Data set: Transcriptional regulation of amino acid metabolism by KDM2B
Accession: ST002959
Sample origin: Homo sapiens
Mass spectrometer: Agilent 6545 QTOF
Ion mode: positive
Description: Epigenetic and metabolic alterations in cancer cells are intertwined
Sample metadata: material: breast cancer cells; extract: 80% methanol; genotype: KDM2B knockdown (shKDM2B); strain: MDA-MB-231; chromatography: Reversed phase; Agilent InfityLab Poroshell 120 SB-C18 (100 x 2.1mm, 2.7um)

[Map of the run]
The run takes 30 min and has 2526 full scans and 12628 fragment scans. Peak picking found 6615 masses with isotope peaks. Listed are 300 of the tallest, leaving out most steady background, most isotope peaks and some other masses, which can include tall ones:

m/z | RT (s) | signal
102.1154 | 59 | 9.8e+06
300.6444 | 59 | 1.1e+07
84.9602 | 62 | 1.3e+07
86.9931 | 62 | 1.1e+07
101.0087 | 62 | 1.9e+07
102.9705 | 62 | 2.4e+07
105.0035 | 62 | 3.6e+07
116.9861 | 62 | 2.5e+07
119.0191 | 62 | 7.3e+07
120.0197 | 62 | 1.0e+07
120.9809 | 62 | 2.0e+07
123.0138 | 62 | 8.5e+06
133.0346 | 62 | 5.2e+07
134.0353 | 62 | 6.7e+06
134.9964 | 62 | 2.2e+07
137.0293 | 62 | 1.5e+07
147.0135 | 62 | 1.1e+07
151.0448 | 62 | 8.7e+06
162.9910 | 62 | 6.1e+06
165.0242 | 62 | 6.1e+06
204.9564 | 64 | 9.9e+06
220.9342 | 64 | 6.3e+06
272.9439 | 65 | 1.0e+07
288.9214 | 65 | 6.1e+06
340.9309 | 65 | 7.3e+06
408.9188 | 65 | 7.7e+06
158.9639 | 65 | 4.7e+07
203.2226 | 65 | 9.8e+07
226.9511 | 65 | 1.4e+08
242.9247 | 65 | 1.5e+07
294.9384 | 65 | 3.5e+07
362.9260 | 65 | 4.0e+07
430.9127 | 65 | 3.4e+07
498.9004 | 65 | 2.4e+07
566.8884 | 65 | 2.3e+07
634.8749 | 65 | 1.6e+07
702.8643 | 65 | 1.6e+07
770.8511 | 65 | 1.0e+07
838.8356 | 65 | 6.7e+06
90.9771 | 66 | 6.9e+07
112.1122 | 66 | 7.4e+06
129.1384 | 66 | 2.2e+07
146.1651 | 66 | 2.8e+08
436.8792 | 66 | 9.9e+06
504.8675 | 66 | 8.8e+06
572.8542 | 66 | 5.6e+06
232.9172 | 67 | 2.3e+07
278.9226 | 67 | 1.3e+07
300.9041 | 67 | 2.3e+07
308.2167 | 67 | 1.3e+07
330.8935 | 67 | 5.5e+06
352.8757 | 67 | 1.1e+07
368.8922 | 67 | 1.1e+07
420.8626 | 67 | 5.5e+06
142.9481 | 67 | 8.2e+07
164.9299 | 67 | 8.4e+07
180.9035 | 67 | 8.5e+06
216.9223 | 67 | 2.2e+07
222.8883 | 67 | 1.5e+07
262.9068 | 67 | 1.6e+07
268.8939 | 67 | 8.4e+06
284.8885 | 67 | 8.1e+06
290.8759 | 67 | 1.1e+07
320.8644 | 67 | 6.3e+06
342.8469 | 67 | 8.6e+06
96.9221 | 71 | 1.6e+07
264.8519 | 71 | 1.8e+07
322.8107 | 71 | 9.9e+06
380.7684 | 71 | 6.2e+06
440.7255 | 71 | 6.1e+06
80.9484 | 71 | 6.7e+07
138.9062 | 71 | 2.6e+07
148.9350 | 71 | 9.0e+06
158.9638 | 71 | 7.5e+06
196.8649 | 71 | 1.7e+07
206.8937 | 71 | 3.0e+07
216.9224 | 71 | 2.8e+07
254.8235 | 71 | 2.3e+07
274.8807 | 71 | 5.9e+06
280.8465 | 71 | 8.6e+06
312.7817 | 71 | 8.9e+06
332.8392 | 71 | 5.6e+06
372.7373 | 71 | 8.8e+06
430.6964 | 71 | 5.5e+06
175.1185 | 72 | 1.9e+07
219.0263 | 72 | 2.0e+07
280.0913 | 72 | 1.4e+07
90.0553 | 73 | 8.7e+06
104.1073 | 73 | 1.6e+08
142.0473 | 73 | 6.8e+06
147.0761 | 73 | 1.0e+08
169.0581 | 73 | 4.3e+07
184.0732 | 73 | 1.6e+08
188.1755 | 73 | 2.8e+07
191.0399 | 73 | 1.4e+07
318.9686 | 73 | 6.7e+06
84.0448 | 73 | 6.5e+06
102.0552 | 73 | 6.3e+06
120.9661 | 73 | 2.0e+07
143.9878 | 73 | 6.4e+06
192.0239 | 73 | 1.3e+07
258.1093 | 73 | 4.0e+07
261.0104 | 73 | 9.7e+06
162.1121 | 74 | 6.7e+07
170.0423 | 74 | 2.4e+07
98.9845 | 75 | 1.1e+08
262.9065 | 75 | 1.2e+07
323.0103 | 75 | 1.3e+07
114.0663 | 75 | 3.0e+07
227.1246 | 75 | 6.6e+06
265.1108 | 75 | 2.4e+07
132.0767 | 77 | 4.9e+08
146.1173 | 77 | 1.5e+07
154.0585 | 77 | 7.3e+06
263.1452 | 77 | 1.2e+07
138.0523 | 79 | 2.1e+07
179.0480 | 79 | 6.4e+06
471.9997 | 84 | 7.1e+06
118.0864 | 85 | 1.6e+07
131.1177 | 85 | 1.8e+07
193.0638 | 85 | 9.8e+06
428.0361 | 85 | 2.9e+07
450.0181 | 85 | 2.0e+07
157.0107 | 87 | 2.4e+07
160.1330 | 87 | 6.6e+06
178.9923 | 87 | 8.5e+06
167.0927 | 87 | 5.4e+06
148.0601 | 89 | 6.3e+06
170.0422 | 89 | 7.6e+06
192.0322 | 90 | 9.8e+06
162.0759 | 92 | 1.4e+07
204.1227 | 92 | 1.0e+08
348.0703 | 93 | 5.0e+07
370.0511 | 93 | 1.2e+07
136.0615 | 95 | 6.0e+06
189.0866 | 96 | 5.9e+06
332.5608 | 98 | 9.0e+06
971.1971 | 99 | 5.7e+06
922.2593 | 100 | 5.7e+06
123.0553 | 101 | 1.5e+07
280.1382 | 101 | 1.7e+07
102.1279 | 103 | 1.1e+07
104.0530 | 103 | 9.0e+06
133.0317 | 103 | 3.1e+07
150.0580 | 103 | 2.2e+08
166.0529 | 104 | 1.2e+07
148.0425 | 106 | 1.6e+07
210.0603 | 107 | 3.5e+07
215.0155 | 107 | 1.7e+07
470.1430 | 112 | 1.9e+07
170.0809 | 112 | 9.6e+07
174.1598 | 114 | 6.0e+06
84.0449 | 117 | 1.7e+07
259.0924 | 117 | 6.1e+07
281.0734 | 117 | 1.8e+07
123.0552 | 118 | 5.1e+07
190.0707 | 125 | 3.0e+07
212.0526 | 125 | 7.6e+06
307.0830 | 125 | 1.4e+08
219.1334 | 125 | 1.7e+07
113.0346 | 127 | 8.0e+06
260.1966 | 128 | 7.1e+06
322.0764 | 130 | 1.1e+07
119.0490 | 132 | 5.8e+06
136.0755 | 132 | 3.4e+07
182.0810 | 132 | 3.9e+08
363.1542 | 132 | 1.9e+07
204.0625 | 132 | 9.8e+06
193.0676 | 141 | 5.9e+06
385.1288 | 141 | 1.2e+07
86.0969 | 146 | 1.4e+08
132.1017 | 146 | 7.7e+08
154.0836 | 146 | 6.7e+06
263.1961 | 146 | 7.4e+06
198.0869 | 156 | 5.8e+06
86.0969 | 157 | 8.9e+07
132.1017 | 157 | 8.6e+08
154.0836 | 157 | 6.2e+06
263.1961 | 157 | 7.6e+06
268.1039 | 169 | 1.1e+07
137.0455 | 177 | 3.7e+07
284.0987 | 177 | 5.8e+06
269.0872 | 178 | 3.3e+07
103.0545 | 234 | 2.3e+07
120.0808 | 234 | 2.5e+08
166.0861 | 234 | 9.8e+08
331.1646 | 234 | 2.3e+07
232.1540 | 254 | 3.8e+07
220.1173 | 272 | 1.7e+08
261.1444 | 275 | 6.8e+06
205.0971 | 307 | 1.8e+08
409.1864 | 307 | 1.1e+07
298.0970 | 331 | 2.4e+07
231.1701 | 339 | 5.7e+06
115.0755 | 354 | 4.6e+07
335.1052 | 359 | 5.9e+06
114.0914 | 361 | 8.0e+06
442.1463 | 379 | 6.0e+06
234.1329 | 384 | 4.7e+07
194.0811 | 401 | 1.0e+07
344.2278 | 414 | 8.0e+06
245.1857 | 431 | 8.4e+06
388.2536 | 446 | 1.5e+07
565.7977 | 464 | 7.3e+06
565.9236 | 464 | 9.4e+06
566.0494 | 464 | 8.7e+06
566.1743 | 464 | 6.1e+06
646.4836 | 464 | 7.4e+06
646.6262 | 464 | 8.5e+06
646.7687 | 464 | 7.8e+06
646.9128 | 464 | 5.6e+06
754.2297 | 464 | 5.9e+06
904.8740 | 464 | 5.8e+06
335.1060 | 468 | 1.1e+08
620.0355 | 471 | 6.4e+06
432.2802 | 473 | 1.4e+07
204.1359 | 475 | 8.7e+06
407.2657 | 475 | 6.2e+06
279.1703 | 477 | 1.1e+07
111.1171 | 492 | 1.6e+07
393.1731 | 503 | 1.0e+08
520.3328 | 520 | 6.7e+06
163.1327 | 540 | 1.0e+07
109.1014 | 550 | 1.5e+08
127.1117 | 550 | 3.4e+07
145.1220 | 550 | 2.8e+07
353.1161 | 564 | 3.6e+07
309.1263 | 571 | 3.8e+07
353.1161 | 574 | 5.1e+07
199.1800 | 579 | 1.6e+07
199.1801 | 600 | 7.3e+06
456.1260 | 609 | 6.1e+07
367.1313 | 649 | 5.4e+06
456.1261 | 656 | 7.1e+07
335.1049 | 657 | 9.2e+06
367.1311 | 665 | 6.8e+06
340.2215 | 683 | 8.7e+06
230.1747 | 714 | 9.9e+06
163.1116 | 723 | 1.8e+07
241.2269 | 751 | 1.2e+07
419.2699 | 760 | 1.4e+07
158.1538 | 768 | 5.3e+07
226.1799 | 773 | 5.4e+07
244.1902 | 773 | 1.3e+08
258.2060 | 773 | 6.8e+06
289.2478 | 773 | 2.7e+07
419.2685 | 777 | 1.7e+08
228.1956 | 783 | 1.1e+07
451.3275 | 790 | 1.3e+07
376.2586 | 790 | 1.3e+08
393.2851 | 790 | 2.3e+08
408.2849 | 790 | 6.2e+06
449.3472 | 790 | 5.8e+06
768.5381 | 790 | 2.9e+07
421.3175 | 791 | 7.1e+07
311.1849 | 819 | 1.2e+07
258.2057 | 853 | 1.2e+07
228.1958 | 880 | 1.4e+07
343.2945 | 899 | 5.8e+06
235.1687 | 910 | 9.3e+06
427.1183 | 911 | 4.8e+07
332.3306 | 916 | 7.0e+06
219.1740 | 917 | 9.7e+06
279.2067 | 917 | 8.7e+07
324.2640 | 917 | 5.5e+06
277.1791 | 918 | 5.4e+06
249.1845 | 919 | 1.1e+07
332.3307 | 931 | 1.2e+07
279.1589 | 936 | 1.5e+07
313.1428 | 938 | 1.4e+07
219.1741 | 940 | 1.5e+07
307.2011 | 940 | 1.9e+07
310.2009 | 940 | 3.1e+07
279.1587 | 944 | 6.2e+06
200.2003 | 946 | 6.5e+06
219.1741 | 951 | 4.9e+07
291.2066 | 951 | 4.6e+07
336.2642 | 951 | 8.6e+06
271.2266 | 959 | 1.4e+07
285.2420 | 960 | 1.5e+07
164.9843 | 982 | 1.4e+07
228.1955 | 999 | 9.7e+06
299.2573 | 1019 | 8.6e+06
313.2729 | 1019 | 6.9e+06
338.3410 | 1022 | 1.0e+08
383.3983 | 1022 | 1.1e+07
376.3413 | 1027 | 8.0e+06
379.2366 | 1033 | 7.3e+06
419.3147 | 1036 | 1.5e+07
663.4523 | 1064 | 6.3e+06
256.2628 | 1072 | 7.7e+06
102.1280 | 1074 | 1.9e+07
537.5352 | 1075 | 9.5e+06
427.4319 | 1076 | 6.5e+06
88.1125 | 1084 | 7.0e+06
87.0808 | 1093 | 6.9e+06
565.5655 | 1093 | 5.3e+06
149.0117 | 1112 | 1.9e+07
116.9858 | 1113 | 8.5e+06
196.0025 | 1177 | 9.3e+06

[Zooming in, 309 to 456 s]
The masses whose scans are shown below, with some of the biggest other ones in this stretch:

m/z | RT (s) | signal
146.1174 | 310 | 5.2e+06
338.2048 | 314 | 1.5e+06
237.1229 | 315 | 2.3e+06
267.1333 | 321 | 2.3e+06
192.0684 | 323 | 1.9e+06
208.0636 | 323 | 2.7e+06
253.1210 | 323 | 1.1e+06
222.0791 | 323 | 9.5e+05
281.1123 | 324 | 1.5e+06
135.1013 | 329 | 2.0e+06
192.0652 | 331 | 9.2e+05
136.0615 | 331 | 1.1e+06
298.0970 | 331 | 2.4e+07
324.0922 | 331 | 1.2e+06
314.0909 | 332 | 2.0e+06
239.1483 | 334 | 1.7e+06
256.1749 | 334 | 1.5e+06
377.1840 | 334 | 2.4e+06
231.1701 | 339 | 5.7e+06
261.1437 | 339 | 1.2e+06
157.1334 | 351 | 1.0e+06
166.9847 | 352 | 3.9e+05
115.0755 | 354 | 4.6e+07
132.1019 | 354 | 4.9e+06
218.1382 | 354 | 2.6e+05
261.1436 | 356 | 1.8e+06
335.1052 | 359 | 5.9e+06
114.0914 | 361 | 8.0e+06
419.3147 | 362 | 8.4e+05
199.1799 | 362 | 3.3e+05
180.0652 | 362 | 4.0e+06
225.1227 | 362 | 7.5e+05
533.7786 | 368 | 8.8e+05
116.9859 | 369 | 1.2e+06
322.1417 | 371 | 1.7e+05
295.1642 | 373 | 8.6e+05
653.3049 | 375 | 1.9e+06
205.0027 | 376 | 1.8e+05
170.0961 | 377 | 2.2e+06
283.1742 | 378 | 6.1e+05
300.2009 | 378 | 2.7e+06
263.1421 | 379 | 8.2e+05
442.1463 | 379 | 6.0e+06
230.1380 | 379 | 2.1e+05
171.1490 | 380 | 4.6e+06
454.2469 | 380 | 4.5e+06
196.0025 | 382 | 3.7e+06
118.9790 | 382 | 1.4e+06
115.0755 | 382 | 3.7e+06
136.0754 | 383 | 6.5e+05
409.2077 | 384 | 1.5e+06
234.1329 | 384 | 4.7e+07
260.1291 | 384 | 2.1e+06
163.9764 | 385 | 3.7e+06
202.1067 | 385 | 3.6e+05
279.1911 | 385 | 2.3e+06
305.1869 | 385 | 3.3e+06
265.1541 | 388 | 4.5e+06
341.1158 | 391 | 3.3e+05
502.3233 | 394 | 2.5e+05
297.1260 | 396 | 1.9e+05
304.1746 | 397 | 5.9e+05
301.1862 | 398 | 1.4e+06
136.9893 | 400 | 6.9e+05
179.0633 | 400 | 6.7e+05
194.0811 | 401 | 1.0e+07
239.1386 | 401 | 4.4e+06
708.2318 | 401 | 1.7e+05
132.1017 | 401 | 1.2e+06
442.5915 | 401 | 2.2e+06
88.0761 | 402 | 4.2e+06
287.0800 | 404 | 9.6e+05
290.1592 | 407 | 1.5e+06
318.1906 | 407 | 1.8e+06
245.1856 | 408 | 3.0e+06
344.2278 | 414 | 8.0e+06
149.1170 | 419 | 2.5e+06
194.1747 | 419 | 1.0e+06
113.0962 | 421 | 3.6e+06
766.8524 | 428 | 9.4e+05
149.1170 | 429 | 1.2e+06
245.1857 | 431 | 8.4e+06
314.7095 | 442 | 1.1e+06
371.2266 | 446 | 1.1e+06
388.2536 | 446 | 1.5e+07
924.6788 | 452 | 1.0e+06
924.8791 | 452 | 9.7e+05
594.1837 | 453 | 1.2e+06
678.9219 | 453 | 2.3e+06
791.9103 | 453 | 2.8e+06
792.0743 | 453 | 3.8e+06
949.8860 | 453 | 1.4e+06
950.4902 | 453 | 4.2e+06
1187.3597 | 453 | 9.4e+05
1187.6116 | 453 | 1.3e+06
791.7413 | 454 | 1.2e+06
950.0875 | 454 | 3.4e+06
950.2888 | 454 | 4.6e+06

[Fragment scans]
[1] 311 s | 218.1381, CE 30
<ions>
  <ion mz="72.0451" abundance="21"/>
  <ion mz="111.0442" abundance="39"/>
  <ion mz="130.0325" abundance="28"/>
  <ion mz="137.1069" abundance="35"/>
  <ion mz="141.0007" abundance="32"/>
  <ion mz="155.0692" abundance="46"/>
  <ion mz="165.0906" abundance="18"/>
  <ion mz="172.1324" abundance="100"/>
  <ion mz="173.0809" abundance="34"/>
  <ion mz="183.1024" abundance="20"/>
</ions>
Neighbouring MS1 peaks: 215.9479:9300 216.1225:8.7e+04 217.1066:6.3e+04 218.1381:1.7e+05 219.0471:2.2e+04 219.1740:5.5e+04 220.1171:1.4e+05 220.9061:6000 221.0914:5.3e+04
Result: Ion formula C10H20NO4+; adduct and structure open.

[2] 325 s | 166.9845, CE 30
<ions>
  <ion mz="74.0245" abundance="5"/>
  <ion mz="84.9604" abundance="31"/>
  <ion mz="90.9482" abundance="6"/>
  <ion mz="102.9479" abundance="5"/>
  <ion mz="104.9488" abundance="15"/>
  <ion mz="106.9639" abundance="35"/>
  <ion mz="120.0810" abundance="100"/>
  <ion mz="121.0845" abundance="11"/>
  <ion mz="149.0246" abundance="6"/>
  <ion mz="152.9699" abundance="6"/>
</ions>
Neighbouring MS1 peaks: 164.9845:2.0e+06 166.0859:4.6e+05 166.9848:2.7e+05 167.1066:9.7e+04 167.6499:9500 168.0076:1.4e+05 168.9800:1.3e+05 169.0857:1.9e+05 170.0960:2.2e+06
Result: Reads as inorganic or metal-containing ion. Estimated probability 0.80.

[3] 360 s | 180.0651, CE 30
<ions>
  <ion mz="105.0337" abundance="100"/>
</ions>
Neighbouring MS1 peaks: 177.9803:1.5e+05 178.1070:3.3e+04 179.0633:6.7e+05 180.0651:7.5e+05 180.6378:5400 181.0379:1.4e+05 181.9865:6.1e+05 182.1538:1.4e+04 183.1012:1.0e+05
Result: Ion formula C9H10NO3+; adduct and structure open. Estimated probability 1.00. Likely class: Benzene and substituted derivatives.
Assigned peaks:
  m/z 105.0337 C7H5O+ (loss of C2H5NO2)

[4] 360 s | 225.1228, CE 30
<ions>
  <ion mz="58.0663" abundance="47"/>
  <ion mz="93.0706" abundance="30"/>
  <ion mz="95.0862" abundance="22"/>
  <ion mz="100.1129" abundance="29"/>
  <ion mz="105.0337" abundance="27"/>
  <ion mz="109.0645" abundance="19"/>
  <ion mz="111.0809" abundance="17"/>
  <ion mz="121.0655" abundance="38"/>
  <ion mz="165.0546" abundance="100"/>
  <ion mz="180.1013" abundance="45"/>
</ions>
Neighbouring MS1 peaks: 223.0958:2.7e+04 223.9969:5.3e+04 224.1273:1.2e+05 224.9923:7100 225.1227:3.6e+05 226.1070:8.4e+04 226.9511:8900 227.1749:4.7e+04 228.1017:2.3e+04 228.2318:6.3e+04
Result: Ion formula C11H17N2O3+; adduct and structure open. Estimated probability 0.99.
Assigned peaks:
  m/z 58.0663 C3H8N+
  m/z 93.0706 C7H9+
  m/z 95.0862 C7H11+
  m/z 100.1129 C6H14N+
  m/z 105.0337 C7H5O+
  m/z 109.0645 C7H9O+
  m/z 111.0809 C7H11O+
  m/z 121.0655 C8H9O+
  m/z 165.0546 C9H9O3+ (loss of C2H8N2)

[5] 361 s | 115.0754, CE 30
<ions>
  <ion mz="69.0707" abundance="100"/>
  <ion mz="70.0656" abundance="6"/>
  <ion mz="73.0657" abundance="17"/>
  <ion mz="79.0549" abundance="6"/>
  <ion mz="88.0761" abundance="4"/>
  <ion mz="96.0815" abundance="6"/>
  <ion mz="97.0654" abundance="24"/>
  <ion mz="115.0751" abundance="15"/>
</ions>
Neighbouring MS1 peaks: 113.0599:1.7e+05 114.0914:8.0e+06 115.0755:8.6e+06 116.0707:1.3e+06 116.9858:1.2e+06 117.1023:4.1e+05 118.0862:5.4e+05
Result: C6H11O2+; most likely C6H10O2 as [M+H]+. No structure assigned. Estimated probability 0.96. Likely class: Lactones.
Assigned peaks:
  m/z 69.0707 C5H9+ (loss of CH2O2)
  m/z 73.0657 C4H9O+ (loss of C2H2O)
  m/z 79.0549 C6H7+ (loss of 2 H2O)
  m/z 97.0654 C6H9O+ (loss of H2O)
  m/z 115.0751 precursor

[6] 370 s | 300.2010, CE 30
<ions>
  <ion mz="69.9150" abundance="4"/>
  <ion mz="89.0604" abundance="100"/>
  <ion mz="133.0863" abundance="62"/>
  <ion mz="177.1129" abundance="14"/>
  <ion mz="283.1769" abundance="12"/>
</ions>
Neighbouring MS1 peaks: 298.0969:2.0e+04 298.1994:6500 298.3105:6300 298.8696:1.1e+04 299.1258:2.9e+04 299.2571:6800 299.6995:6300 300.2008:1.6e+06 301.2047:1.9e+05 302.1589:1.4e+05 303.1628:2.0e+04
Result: C12H26O7, seen as [M+NH4]+; assigned to Hexaethylene glycol, OCCOCCOCCOCCOCCOCCO. Estimated probability 0.94. Likely class: Organooxygen compounds.
Structure candidates for C12H26O7 [M+NH4]+, most likely first:
  Hexaethylene glycol, OCCOCCOCCOCCOCCOCCO (0.94)
  none of these (0.06)
Assigned peaks:
  m/z 89.0604 C4H9O2+ (piece *CCOCCO)
  m/z 133.0863 C6H13O3+ (piece *CCOCCOCCO)
  m/z 283.1769 C12H27O7+ (loss of NH3)

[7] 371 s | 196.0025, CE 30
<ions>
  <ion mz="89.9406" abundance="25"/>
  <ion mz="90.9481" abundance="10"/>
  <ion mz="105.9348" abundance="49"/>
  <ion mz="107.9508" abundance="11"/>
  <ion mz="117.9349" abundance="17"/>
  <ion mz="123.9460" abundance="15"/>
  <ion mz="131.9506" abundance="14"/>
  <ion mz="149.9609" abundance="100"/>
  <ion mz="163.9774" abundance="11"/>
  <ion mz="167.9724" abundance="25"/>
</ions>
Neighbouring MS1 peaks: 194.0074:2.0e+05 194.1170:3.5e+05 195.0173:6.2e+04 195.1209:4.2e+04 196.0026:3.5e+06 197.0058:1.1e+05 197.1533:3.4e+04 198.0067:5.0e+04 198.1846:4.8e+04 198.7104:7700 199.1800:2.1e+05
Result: Reads as inorganic or metal-containing ion. Estimated probability 0.80.

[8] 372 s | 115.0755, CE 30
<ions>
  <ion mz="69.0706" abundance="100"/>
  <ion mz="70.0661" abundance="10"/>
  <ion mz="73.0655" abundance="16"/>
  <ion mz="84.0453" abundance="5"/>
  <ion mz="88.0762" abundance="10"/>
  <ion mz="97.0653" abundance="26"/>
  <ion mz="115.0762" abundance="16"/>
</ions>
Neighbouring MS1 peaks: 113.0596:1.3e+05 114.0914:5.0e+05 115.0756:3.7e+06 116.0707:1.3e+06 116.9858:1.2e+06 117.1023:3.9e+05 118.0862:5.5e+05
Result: Precursor loses H2O to 97.0653, C2H2O to 73.0655, CH2O2 to 69.0706. Low-mass fragments fit 97.0653 C6H9O+, 73.0655 C4H9O+, 69.0706 C5H9+.

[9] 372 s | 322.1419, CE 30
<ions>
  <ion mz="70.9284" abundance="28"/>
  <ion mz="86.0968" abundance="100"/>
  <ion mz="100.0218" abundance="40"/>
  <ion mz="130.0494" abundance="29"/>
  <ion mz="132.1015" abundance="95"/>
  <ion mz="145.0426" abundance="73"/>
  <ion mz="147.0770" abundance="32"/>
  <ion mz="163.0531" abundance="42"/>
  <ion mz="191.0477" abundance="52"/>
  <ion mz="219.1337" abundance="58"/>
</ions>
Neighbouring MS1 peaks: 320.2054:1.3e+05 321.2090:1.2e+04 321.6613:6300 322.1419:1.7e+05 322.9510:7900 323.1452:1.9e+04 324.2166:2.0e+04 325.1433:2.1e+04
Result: Low-mass fragments fit 147.0770 C5H11N2O3+, 86.0968 C5H12N+.

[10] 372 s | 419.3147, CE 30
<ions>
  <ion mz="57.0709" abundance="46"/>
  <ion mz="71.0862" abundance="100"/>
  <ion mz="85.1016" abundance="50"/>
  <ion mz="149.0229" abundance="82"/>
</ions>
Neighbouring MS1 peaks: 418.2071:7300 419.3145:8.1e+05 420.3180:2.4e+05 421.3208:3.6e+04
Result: Low-mass fragments fit 85.1016 C6H13+, 71.0862 C5H11+.

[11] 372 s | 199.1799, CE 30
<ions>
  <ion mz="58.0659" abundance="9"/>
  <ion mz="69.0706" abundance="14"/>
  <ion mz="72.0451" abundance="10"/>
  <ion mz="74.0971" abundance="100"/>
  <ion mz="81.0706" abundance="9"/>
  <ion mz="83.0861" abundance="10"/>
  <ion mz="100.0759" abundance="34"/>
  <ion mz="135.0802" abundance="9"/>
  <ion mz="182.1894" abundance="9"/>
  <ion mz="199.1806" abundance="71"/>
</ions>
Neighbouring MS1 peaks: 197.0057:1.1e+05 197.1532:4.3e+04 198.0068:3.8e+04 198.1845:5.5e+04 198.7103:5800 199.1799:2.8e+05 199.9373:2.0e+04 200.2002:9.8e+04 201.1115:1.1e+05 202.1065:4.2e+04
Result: Ion formula probably C11H23N2O+. Estimated probability 0.56.
Structure candidates for C11H22N2O [M+H]+, most likely first:
  3-cyclohexyl-1,1-diethylurea, CCN(CC)C(=O)NC1CCCCC1 (0.20)
  1-butyl-3-cyclohexylurea, CCCCNC(=O)NC1CCCCC1 (0.06)
  none of these (0.74)
Assigned peaks:
  m/z 58.0659 C3H8N+
  m/z 69.0706 C5H9+
  m/z 72.0451 C3H6NO+
  m/z 74.0971 C4H12N+
  m/z 81.0706 C6H9+
  m/z 83.0861 C6H11+
  m/z 100.0759 C5H10NO+ (loss of C6H13N)
  m/z 199.1806 precursor

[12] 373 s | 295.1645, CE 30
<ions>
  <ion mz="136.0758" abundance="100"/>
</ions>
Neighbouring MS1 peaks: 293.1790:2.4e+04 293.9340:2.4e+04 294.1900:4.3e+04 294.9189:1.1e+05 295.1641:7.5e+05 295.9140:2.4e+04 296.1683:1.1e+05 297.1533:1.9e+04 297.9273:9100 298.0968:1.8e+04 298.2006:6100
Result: H-Tyr-Leu-OH, CC(C)CC(NC(=O)C(N)Cc1ccc(O)cc1)C(=O)O or a close isomer (C15H22N2O4, [M+H]+). Estimated probability 0.92. Likely class: Carboxylic acids and derivatives.
Structure candidates for C15H22N2O4 [M+H]+, most likely first:
  H-Tyr-Leu-OH, CC(C)CC(NC(=O)C(N)Cc1ccc(O)cc1)C(=O)O (0.39)
  H-Tyr-Ile-OH, CCC(C)C(NC(=O)C(N)Cc1ccc(O)cc1)C(=O)O (0.09)
  none of these (0.52)
Assigned peaks:
  m/z 136.0758 C8H10NO+

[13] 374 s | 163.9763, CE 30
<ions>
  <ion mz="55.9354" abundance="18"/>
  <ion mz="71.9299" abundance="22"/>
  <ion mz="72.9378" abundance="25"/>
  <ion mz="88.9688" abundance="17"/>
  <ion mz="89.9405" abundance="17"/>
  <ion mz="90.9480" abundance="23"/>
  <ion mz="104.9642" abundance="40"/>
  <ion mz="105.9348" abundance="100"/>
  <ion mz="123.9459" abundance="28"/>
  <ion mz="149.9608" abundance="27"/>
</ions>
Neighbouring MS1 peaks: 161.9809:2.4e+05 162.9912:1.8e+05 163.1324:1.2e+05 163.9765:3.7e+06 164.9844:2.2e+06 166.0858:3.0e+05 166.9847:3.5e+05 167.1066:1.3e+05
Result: Reads as inorganic or metal-containing ion. Estimated probability 0.80.

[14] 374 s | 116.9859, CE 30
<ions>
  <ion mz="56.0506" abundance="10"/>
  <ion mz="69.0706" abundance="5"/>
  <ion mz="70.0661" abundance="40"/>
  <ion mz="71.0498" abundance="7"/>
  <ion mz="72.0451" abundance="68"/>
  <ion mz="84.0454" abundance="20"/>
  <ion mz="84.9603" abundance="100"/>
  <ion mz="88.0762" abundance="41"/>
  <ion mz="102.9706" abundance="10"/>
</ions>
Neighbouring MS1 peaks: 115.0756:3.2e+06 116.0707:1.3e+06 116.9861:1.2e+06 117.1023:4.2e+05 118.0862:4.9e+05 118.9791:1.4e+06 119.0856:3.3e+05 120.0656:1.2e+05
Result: Precursor loses CH4O to 84.9603.

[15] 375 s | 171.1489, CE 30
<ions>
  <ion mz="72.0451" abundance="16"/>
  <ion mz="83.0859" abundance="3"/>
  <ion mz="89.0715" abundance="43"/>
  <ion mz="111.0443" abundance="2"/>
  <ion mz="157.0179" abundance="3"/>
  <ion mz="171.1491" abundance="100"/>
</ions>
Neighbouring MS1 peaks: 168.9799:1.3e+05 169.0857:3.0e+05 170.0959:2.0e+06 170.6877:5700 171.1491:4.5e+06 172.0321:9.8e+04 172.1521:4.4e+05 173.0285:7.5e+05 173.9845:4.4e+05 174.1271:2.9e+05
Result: Tentatively 3-Cyclohexyl-1,1-dimethylurea, CN(C)C(=O)NC1CCCCC1 (C9H18N2O, [M+H]+). Estimated probability 0.65.
Structure candidates for C9H18N2O [M+H]+, most likely first:
  3-Cyclohexyl-1,1-dimethylurea, CN(C)C(=O)NC1CCCCC1 (0.65)
  none of these (0.35)
Assigned peaks:
  m/z 72.0451 C3H6NO+ (loss of C6H13N)
  m/z 83.0859 C6H11+ (loss of C3H8N2O)
  m/z 89.0715 C3H9N2O+ (loss of C6H10)
  m/z 171.1491 precursor

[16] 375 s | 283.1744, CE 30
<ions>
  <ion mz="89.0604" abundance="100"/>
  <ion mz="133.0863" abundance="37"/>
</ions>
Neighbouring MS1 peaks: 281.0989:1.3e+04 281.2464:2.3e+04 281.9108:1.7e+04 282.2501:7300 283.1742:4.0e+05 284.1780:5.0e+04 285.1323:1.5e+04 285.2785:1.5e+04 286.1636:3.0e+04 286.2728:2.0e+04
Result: Elutes with scan 6, and the two masses fit one molecule, C12H26O7, as [M+NH4]+ there and [M+H]+ here. C12H26O7, seen as [M+H]+; assigned to Hexaethylene glycol, OCCOCCOCCOCCOCCOCCO. Estimated probability 0.91. Likely class: Organooxygen compounds.
Structure candidates for C12H26O7 [M+H]+, most likely first:
  Hexaethylene glycol, OCCOCCOCCOCCOCCOCCO (0.91)
  none of these (0.09)
Assigned peaks:
  m/z 89.0604 C4H9O2+ (piece *CCOCCO)
  m/z 133.0863 C6H13O3+ (piece *CCOCCOCCO)

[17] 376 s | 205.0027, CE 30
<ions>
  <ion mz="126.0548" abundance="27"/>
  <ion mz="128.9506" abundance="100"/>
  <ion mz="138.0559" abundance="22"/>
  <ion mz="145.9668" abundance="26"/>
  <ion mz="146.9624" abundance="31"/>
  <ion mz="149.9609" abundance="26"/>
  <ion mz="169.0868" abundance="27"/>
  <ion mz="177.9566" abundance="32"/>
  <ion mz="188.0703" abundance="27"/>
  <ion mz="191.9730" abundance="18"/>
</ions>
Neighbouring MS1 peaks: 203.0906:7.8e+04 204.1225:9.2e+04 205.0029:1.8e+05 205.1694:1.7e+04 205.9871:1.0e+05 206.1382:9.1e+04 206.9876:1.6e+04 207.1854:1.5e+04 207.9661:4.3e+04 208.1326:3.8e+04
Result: Reads as inorganic or metal-containing ion. Estimated probability 0.80.

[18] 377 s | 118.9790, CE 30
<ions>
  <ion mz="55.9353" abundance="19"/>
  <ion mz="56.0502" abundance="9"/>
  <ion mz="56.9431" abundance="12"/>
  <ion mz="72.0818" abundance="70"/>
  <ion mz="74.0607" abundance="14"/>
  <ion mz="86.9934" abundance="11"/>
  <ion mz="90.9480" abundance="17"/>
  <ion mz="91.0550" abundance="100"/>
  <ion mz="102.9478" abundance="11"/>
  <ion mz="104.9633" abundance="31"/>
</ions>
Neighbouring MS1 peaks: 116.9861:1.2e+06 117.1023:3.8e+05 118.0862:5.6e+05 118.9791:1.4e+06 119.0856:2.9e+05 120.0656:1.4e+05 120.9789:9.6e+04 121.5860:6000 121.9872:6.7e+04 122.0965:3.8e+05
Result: Reads as inorganic or metal-containing ion. This scan alone may not settle the call. Estimated probability 0.78.

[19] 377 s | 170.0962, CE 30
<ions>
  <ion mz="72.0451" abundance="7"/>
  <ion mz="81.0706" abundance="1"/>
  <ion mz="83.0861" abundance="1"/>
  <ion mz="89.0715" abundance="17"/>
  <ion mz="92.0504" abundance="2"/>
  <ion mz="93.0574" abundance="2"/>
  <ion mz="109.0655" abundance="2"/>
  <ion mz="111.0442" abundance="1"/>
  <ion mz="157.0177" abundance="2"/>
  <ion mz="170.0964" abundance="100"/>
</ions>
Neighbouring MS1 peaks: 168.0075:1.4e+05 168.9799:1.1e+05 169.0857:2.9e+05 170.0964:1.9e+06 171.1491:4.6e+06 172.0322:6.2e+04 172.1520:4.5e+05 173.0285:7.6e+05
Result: Ion formula C12H12N+; adduct and structure open.

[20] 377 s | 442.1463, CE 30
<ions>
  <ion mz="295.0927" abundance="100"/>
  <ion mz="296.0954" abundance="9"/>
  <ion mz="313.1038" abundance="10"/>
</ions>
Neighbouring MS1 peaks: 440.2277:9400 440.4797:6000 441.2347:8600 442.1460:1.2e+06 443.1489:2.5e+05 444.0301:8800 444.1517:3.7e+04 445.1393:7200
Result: [M+H]+ of folic acid (C19H19N7O6); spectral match. Nc1nc(=O)c2nc(CNc3ccc(C(=O)NC(CCC(=O)O)C(=O)O)cc3)cnc2[nH]1. Belongs to Organic acids and derivatives > Carboxylic acids and derivatives.
Assigned peaks:
  m/z 295.0927 C13H15N2O6+

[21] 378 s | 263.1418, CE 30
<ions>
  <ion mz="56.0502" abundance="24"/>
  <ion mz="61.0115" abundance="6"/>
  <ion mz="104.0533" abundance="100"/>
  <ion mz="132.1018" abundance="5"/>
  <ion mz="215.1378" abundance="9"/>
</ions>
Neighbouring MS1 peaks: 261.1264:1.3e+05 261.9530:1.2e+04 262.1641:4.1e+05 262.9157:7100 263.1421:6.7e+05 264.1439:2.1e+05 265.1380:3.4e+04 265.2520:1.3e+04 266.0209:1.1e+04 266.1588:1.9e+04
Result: Met-Leu, C11H22N2O3S, [M+H]+, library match (level 2). SMILES CSCCC(N)C(=O)NC(CC(C)C)C(=O)O A positional isomer or stereoisomer could give the same spectrum. Class: Organic acids and derivatives > Carboxylic acids and derivatives.
Assigned peaks:
  m/z 56.0502 C3H6N+
  m/z 61.0115 C2H5S+
  m/z 104.0533 C4H10NS+
  m/z 132.1018 C6H14NO2+

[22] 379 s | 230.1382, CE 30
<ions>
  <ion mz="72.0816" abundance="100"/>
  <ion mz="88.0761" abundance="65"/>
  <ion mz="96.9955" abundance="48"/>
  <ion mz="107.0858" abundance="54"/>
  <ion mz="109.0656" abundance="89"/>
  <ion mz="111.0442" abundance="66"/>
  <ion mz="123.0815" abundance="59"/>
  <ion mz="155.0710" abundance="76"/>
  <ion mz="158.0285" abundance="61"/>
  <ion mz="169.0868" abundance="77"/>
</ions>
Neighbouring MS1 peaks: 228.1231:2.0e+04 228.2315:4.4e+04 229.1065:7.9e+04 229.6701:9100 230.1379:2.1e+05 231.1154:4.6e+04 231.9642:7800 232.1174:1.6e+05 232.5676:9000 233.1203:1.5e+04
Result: Ion formula C11H20NO4+; adduct and structure open. Estimated probability 0.90.
Assigned peaks:
  m/z 72.0816 C4H10N+
  m/z 88.0761 C4H10NO+
  m/z 107.0858 C8H11+
  m/z 109.0656 C7H9O+
  m/z 111.0442 C6H7O2+
  m/z 123.0815 C8H11O+
  m/z 155.0710 C8H11O3+ (loss of C3H9NO)
  m/z 169.0868 C9H13O3+ (loss of C2H7NO)

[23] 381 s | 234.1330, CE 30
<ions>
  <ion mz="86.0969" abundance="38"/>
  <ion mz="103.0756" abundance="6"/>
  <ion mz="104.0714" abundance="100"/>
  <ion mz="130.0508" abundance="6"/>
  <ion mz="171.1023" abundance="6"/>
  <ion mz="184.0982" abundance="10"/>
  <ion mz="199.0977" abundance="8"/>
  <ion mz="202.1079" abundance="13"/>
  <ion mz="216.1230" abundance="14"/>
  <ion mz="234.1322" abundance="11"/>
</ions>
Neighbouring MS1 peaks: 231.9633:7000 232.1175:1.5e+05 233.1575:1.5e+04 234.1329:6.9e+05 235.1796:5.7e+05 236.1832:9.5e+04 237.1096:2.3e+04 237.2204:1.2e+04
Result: Ion formula C10H20NO5+; adduct and structure open. Estimated probability 1.00. Likely class: Carboxylic acids and derivatives.
Assigned peaks:
  m/z 86.0969 C5H12N+
  m/z 103.0756 C5H11O2+
  m/z 104.0714 C4H10NO2+
  m/z 130.0508 C5H8NO3+
  m/z 171.1023 C9H15O3+ (loss of CH5NO2)
  m/z 184.0982 C9H14NO3+
  m/z 199.0977 C10H15O4+ (loss of H2O + NH3)
  m/z 202.1079 C9H16NO4+ (loss of CH4O)
  m/z 216.1230 C10H18NO4+ (loss of H2O)
  m/z 234.1322 precursor

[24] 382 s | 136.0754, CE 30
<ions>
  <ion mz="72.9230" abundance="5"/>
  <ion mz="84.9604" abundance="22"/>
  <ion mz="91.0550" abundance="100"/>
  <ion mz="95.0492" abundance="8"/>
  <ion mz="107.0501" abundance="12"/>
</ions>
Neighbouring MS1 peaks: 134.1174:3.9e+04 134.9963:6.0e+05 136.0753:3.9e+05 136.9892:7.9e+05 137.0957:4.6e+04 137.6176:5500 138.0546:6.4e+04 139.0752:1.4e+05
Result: Ion formula C8H10NO+; adduct and structure open. Estimated probability 1.00.
Assigned peaks:
  m/z 91.0550 C7H7+ (loss of CH3NO)
  m/z 95.0492 C6H7O+ (loss of C2H3N)
  m/z 107.0501 C7H7O+ (loss of CH3N)

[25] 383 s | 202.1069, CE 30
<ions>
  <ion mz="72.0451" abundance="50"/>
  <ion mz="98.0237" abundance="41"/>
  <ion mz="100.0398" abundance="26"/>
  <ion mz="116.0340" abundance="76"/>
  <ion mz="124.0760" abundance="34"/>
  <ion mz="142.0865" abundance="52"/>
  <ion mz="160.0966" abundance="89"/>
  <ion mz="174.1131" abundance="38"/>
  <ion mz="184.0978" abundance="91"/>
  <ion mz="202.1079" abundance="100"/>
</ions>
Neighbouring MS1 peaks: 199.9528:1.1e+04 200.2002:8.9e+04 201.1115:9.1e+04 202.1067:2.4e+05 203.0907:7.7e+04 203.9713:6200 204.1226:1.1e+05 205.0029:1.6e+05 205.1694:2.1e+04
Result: Ion formula C9H16NO4+; adduct and structure open. Estimated probability 1.00. Likely class: Organooxygen compounds.
Assigned peaks:
  m/z 72.0451 C3H6NO+
  m/z 98.0237 C4H4NO2+
  m/z 100.0398 C4H6NO2+
  m/z 116.0340 C4H6NO3+ (loss of C5H10O)
  m/z 124.0760 C7H10NO+ (loss of C2H6O3)
  m/z 142.0865 C7H12NO2+ (loss of C2H4O2)
  m/z 160.0966 C7H14NO3+ (loss of C2H2O)
  m/z 174.1131 C8H16NO3+ (loss of CO)
  m/z 184.0978 C9H14NO3+ (loss of H2O)
  m/z 202.1079 precursor

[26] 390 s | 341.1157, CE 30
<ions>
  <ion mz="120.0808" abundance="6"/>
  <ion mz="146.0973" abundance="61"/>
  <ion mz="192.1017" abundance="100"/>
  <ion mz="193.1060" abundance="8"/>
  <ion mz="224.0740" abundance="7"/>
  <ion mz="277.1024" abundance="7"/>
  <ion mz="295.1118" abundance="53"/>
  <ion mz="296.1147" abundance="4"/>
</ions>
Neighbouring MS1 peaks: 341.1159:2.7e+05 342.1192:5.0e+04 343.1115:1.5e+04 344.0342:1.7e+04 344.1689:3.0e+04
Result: C15H21N2O5S+; most likely C15H20N2O5S as [M+H]+. No structure assigned. Estimated probability 1.00. Likely class: Carboxylic acids and derivatives.
Structure candidates for C15H20N2O5S [M+H]+, most likely first:
  CC(NC(Cc1ccccc1)C(=O)O)C(=O)NC(CS)C(=O)O (in silico) (0.15)
  CC(NC(Cc1ccccc1)C(=O)NC(CS)C(=O)O)C(=O)O (in silico) (0.04)
  none of these (0.81)
Assigned peaks:
  m/z 120.0808 C8H10N+
  m/z 146.0973 C10H12N+
  m/z 192.1017 C11H14NO2+
  m/z 224.0740 C11H14NO2S+
  m/z 277.1024 C14H17N2O2S+ (loss of CH2O2 + H2O)
  m/z 295.1118 C14H19N2O3S+ (loss of CH2O2)

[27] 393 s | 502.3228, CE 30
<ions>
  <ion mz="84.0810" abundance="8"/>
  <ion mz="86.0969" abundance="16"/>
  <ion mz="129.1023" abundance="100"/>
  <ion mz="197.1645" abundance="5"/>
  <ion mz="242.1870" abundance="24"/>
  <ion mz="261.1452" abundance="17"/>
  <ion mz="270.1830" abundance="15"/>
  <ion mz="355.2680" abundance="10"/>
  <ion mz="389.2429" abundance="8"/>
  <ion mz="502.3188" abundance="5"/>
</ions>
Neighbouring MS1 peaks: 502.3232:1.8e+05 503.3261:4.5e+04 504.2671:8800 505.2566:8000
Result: C23H44N5O7+; most likely C23H43N5O7 as [M+H]+. No structure assigned. Estimated probability 0.99. Likely class: Polypeptides.
Assigned peaks:
  m/z 84.0810 C5H10N+
  m/z 86.0969 C5H12N+
  m/z 129.1023 C6H13N2O+
  m/z 242.1870 C12H24N3O2+
  m/z 261.1452 C11H21N2O5+
  m/z 270.1830 C13H24N3O3+

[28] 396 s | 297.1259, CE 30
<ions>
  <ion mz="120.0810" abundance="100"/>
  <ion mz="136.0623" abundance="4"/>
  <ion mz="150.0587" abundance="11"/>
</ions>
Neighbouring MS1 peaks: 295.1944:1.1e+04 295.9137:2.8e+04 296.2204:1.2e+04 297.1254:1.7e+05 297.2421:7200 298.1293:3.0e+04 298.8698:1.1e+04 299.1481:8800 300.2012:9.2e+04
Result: C14H20N2O3S, seen as [M+H]+. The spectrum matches H-Phe-Met-OH, CSCCC(NC(=O)C(N)Cc1ccccc1)C(=O)O (MSI level 2). Regioisomers cannot be ruled out by MS2. Class: Organic acids and derivatives / Carboxylic acids and derivatives.
Assigned peaks:
  m/z 120.0810 C8H10N+ phenylalanine immonium
  m/z 150.0587 C5H12NO2S+ (piece *NC(CCSC)C(=O)O)

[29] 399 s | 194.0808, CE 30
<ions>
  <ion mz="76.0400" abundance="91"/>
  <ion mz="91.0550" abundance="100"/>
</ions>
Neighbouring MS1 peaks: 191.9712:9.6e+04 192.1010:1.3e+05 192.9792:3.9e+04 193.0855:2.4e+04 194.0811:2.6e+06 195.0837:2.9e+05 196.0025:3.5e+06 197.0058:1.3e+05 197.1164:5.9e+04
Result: C10H11NO3, seen as [M+H]+; assigned to Phenylacetylglycine, O=C(O)CNC(=O)Cc1ccccc1. Estimated probability 0.93. Likely class: Carboxylic acids and derivatives.
Structure candidates for C10H11NO3 [M+H]+, most likely first:
  Phenylacetylglycine, O=C(O)CNC(=O)Cc1ccccc1 (0.93)
  none of these (0.07)
Assigned peaks:
  m/z 76.0400 C2H6NO2+
  m/z 91.0550 C7H7+ benzyl/tropylium

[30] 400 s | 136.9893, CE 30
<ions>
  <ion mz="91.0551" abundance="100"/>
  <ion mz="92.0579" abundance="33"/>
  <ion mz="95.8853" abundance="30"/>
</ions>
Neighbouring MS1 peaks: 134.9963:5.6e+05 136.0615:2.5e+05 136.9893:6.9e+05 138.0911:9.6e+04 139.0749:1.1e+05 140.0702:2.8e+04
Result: Probably not a sample metabolite as such: iron adduct ion, FeC2H9O3+. This scan alone may not settle the call. Estimated probability 0.93.

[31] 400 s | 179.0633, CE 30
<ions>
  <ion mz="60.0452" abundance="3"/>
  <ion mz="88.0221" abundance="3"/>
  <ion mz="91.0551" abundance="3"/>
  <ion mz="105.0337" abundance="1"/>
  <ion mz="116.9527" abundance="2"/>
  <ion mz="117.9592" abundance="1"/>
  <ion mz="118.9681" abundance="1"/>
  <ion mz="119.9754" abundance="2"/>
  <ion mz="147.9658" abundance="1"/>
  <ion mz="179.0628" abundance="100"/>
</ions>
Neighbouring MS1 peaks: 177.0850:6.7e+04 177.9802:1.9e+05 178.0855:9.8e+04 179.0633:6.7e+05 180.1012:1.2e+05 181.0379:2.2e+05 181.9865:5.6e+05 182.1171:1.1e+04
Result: Reads as inorganic or metal-containing ion. This scan alone may not settle the call. Estimated probability 0.78.

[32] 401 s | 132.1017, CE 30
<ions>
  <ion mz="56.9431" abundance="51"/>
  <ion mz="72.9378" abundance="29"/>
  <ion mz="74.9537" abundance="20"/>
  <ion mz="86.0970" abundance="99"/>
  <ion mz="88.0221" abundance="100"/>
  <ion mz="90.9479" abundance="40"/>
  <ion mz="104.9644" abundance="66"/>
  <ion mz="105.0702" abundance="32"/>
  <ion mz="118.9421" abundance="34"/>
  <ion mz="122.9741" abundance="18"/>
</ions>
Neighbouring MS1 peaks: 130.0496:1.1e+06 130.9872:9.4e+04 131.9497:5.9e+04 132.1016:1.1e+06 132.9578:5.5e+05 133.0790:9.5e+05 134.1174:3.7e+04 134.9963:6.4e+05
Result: Ion formula C6H14NO2+; adduct and structure open. Some main peaks are unassigned, so the spectrum may be mixed.

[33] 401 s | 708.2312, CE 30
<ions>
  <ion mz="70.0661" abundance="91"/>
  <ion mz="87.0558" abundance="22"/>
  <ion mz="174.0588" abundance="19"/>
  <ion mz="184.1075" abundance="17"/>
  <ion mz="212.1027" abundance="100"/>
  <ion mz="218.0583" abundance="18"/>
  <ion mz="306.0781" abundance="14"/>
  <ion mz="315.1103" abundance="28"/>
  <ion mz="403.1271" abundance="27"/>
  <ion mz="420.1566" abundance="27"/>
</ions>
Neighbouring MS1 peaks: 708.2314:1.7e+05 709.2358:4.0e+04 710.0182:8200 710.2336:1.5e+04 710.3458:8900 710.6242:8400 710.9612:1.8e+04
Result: Ion formula probably C26H42N7O12S2+. Estimated probability 0.60.
Structure candidates for C26H41N7O12S2 [M+H]+, most likely first:
  CSCCC(NC(C)=O)C(=O)NC(CC(=O)O)C(=O)N1CCCC1C(=O)NC(CC(N)=O)C(=O)NC(CS)C(=O)NC(CO)C(=O)O (0.19)
  none of these (0.81)
Assigned peaks:
  m/z 70.0661 C4H8N+
  m/z 87.0558 C3H7N2O+
  m/z 174.0588 C7H12NO2S+
  m/z 184.1075 C6H12N6O+•

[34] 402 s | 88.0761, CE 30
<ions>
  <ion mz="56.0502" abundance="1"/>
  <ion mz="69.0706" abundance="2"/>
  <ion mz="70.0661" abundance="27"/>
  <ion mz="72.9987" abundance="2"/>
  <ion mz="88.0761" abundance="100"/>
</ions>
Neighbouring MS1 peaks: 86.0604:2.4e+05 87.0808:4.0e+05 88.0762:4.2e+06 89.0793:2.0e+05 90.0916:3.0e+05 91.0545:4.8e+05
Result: Ion formula C4H10NO+; adduct and structure open. Estimated probability 0.92.
Structure candidates, most likely first:
  Diethanolamine, OCCNCCO as [M+H-H2O]+ (0.28)
  1,2-dimethylaziridin-2-ol, CN1CC1(C)O as [M+H]+ (0.05)
  2-(1-Aziridinyl)ethanol, OCCN1CC1 as [M+H]+ (0.04)
  none of these (0.63)
Assigned peaks:
  m/z 56.0502 C3H6N+ (loss of CH4O)
  m/z 70.0661 C4H8N+ (loss of H2O)
  m/z 88.0761 precursor

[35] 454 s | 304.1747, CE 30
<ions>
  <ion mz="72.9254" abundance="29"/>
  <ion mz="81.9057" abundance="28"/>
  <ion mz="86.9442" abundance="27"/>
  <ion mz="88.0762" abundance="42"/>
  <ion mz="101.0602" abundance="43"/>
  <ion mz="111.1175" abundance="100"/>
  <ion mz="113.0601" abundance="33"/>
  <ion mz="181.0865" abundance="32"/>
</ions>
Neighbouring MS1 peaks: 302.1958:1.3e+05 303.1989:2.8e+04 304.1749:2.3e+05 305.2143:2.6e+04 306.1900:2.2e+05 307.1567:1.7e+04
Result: Ion formula probably C14H26NO6+. Estimated probability 0.74.
Structure candidates for C14H22O6 [M+NH4]+, most likely first:
  C=C(C)C(=O)OCCOCCOCCOC(=O)C(=C)C (0.28)
  none of these (0.72)
Assigned peaks:
  m/z 88.0762 C4H10NO+
  m/z 101.0602 C5H9O2+
  m/z 111.1175 C8H15+
  m/z 113.0601 C6H9O2+

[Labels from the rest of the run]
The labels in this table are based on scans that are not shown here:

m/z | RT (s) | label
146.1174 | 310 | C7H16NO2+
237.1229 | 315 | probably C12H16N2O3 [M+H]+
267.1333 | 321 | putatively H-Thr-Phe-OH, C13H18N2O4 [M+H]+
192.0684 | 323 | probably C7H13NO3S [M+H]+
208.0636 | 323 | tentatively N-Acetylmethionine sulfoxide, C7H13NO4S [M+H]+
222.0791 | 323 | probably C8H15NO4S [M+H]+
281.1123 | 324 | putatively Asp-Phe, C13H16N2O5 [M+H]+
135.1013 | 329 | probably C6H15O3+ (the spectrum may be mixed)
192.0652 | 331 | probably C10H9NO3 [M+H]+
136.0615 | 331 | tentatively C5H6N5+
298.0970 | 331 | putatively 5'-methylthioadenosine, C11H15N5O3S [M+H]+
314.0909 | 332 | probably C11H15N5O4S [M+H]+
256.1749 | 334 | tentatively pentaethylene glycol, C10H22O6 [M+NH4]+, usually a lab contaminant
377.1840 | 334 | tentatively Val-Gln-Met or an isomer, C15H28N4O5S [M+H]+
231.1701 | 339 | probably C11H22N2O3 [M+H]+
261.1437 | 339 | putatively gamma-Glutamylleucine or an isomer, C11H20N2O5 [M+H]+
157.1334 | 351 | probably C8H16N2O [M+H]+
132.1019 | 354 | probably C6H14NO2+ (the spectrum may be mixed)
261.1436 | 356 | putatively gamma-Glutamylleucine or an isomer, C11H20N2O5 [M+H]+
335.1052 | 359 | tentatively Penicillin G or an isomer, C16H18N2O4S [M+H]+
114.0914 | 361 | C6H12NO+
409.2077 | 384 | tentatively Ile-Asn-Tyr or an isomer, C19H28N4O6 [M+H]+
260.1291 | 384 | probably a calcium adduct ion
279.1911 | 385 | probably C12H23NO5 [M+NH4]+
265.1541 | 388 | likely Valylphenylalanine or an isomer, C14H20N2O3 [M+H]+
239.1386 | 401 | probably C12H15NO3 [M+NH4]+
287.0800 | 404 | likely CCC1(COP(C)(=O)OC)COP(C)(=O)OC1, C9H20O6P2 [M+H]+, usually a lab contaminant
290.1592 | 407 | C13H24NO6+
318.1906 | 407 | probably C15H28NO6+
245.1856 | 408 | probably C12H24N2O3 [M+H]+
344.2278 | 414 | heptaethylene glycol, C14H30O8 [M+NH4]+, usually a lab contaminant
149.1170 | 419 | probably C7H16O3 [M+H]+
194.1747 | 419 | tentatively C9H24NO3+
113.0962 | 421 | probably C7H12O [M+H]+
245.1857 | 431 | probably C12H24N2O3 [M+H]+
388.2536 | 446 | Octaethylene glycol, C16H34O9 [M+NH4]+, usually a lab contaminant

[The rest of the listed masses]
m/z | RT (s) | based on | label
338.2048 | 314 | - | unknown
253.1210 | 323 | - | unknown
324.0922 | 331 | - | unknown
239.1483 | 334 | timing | probably [M+H]+ of the molecule that gives 256.1749 (tentatively pentaethylene glycol), usually a lab contaminant
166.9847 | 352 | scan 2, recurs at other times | probably an inorganic or metal-containing ion (perhaps background, or a peak's tail)
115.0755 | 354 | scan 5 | probably C6H10O2 [M+H]+
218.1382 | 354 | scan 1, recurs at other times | probably C10H20NO4+ (perhaps background, or a peak's tail)
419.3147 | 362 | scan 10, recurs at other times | unknown (perhaps background, or a peak's tail)
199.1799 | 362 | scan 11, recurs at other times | tentatively C11H23N2O+ (perhaps background, or a peak's tail)
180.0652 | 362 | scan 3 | C9H10NO3+
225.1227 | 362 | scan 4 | C11H17N2O3+
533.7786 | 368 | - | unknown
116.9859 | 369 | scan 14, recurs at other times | unknown (perhaps background, or a peak's tail)
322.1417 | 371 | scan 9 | unknown
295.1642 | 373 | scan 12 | H-Tyr-Leu-OH or an isomer, C15H22N2O4 [M+H]+
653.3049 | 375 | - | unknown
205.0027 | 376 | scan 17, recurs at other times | probably an inorganic or metal-containing ion (perhaps background, or a peak's tail)
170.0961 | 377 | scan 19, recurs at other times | probably C12H12N+ (perhaps background, or a peak's tail)
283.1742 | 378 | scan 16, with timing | probably [M+H]+ of the molecule that gives 300.2009 (Hexaethylene glycol), usually a lab contaminant
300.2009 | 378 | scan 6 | Hexaethylene glycol, C12H26O7 [M+NH4]+, usually a lab contaminant
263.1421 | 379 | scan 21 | putatively Met-Leu or an isomer, C11H22N2O3S [M+H]+
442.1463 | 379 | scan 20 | putatively folic acid, C19H19N7O6 [M+H]+
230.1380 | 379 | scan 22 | C11H20NO4+
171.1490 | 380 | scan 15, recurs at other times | tentatively 3-Cyclohexyl-1,1-dimethylurea, C9H18N2O [M+H]+ (perhaps background, or a peak's tail)
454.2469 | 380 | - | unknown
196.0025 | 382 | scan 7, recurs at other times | probably an inorganic or metal-containing ion (perhaps background, or a peak's tail)
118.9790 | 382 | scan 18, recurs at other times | probably an inorganic or metal-containing ion (perhaps background, or a peak's tail)
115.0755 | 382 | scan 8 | unknown
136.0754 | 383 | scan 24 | C8H10NO+
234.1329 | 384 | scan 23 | C10H20NO5+
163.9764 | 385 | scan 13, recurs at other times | probably an inorganic or metal-containing ion (perhaps background, or a peak's tail)
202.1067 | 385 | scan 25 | C9H16NO4+
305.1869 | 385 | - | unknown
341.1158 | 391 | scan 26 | probably C15H20N2O5S [M+H]+
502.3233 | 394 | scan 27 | probably C23H43N5O7 [M+H]+
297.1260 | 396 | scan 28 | putatively H-Phe-Met-OH, C14H20N2O3S [M+H]+
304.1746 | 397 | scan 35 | tentatively C14H26NO6+
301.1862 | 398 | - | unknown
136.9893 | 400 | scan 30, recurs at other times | probably an iron adduct ion (perhaps background, or a peak's tail)
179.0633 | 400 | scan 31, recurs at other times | probably an inorganic or metal-containing ion (perhaps background, or a peak's tail)
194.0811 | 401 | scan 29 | Phenylacetylglycine, C10H11NO3 [M+H]+
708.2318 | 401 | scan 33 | tentatively C26H42N7O12S2+
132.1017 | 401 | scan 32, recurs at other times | probably C6H14NO2+ (the spectrum may be mixed) (perhaps background, or a peak's tail)
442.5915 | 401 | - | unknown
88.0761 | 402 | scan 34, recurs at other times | C4H10NO+ (perhaps background, or a peak's tail)
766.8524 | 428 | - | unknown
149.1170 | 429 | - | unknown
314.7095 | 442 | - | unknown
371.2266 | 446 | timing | probably [M+H]+ of the molecule that gives 388.2536 (Octaethylene glycol), usually a lab contaminant
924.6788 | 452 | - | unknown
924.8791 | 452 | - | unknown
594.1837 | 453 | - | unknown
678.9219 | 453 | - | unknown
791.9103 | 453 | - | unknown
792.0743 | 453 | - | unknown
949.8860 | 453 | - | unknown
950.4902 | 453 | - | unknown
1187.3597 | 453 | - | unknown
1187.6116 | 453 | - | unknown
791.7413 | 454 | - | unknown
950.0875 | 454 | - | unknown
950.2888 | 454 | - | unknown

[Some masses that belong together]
- At 334 s, 2 masses probably come from one molecule, tentatively pentaethylene glycol (C10H22O6), usually a lab contaminant: 256.1749 [M+NH4]+ and 239.1483 [M+H]+.
- At 378 s, 2 masses probably come from one molecule, Hexaethylene glycol (C12H26O7), usually a lab contaminant: 300.2009 [M+NH4]+ and 283.1742 [M+H]+.
- At 446 s, 2 masses probably come from one molecule, Octaethylene glycol (C16H34O9), usually a lab contaminant: 388.2536 [M+NH4]+ and 371.2266 [M+H]+.